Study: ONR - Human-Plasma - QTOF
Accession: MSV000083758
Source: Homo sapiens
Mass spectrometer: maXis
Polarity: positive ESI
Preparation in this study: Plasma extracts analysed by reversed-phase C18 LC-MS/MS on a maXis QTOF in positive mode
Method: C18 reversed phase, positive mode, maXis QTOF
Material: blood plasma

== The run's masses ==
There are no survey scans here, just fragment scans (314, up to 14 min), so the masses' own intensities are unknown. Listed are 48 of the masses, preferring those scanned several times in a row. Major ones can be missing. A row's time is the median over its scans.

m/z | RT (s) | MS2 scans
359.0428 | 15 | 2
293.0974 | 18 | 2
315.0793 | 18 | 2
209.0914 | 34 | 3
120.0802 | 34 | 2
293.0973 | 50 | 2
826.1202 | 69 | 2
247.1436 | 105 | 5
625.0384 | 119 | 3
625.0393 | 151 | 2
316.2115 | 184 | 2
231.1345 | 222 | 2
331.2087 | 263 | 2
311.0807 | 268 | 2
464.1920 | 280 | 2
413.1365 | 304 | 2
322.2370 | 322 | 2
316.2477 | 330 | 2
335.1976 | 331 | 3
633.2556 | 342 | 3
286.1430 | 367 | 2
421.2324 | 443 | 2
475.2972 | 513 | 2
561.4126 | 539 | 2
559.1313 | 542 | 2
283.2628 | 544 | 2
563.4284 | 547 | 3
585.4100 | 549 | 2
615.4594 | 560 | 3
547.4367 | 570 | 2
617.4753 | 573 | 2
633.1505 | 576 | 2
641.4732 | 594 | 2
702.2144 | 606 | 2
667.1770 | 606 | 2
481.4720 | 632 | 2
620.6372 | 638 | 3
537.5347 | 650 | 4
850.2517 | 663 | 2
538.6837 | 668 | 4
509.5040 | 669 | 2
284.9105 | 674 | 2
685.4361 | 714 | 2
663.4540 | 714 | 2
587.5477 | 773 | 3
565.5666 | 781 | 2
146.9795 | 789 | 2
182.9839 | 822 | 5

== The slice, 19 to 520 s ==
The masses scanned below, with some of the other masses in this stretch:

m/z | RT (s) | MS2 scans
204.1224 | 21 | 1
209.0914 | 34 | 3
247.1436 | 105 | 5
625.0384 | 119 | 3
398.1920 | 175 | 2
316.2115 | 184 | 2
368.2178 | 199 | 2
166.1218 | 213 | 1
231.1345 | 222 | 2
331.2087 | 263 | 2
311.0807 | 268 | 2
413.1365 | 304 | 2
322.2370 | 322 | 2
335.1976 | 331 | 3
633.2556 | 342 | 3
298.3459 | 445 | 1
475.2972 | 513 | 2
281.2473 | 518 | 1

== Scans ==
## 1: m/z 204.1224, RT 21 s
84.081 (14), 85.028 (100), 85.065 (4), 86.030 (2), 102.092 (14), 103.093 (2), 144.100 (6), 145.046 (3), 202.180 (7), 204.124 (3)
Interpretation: Composition C9H18NO4+; not identified further.
Peaks: 204.124 C9H18NO4+ (precursor); 144.100 C7H14NO2+ (loss of C2H4O2); 102.092 C5H12NO+ (loss of C4H6O3); 85.028 C4H5O2+ (loss of C5H13NO2); 84.081 C5H10N+ (loss of C4H8O4)

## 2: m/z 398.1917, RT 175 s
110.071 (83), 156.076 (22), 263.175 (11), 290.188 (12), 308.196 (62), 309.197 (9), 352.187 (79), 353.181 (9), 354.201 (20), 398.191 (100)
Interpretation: Ion C18H28N3O7+, likely [M+H]+ of C18H27N3O7; structure open.
Peaks: 398.191 C18H28N3O7+ (precursor); 354.201 C17H28N3O5+ (loss of CO2); 352.187 C17H26N3O5+ (loss of CH2O2); 308.196 C16H26N3O3+ (loss of C2H2O4); 263.175 C15H23N2O2+ (loss of C3H5NO5); 156.076 C6H10N3O2+; 110.071 C5H8N3+
Chance of each structure for C18H27N3O7 [M+H]+: O=C(CCCCCCCCC(C(=O)O)C(=O)O)NC(Cc1cnc[nH]1)C(=O)O (in silico): 0.17; other: 0.83

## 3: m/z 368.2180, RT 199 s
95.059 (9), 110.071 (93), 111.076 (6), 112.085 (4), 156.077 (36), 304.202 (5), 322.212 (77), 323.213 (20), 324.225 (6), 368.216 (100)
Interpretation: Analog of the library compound (CCCCCCCC(C)NC(Cc1cnc[nH]1)C(=O)O); mass difference +86.0004, +C3H2O3. 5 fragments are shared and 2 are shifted. So [M+H]+ of C18H29N3O5. The scaffold is a hypothesis.
Peaks: 368.216 C18H30N3O5+ (precursor); 324.225 C17H30N3O3+ (loss of CO2); 322.212 C17H28N3O3+ (loss of CH2O2); 112.085 C5H10N3+; 110.071 C5H8N3+; 95.059 C5H7N2+

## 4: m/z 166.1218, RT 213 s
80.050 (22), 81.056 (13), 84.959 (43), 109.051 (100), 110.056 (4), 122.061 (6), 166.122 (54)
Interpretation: Composition C10H16NO+; not identified further.
Peaks: 166.122 C10H16NO+ (precursor); 109.051 C6H7NO+•; 80.050 C5H6N+ (loss of C5H10O)

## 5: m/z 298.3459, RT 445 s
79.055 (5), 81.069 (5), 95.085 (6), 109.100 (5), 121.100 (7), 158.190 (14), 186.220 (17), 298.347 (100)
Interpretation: Composition C20H44N+; not identified further.
Peaks: 298.347 C20H44N+ (precursor); 186.220 C12H28N+ (loss of C8H16); 158.190 C10H24N+ (loss of C10H20)

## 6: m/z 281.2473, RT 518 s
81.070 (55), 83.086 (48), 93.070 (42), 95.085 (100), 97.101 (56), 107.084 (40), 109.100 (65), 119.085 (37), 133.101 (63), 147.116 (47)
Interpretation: Composition C18H33O2+; not identified further. Class: Fatty Acyls.
Peaks: 147.116 C11H15+; 133.101 C10H13+; 119.085 C9H11+; 109.100 C8H13+ (loss of C10H20O2); 107.084 C8H11+ (loss of C10H22O2); 97.101 C7H13+ (loss of C11H20O2); 95.085 C7H11+ (loss of C11H22O2); 93.070 C7H9+ (loss of C11H24O2); 83.086 C6H11+ (loss of C12H22O2); 81.070 C6H9+

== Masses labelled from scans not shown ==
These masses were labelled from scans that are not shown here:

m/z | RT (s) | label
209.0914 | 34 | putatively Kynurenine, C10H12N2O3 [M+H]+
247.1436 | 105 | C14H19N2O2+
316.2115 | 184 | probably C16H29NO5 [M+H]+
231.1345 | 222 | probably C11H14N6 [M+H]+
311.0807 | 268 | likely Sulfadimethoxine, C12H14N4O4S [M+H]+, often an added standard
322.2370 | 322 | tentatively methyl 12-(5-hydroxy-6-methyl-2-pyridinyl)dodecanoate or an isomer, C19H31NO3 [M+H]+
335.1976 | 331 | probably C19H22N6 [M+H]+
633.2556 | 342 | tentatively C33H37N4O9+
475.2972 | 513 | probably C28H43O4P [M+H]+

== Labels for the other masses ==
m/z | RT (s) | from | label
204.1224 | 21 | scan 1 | C9H18NO4+
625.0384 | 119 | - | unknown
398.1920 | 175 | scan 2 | probably C18H27N3O7 [M+H]+
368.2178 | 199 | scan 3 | probably C18H29N3O5 [M+H]+
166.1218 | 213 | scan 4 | C10H16NO+
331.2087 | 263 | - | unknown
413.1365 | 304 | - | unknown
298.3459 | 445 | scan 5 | C20H44N+
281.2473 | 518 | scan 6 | C18H33O2+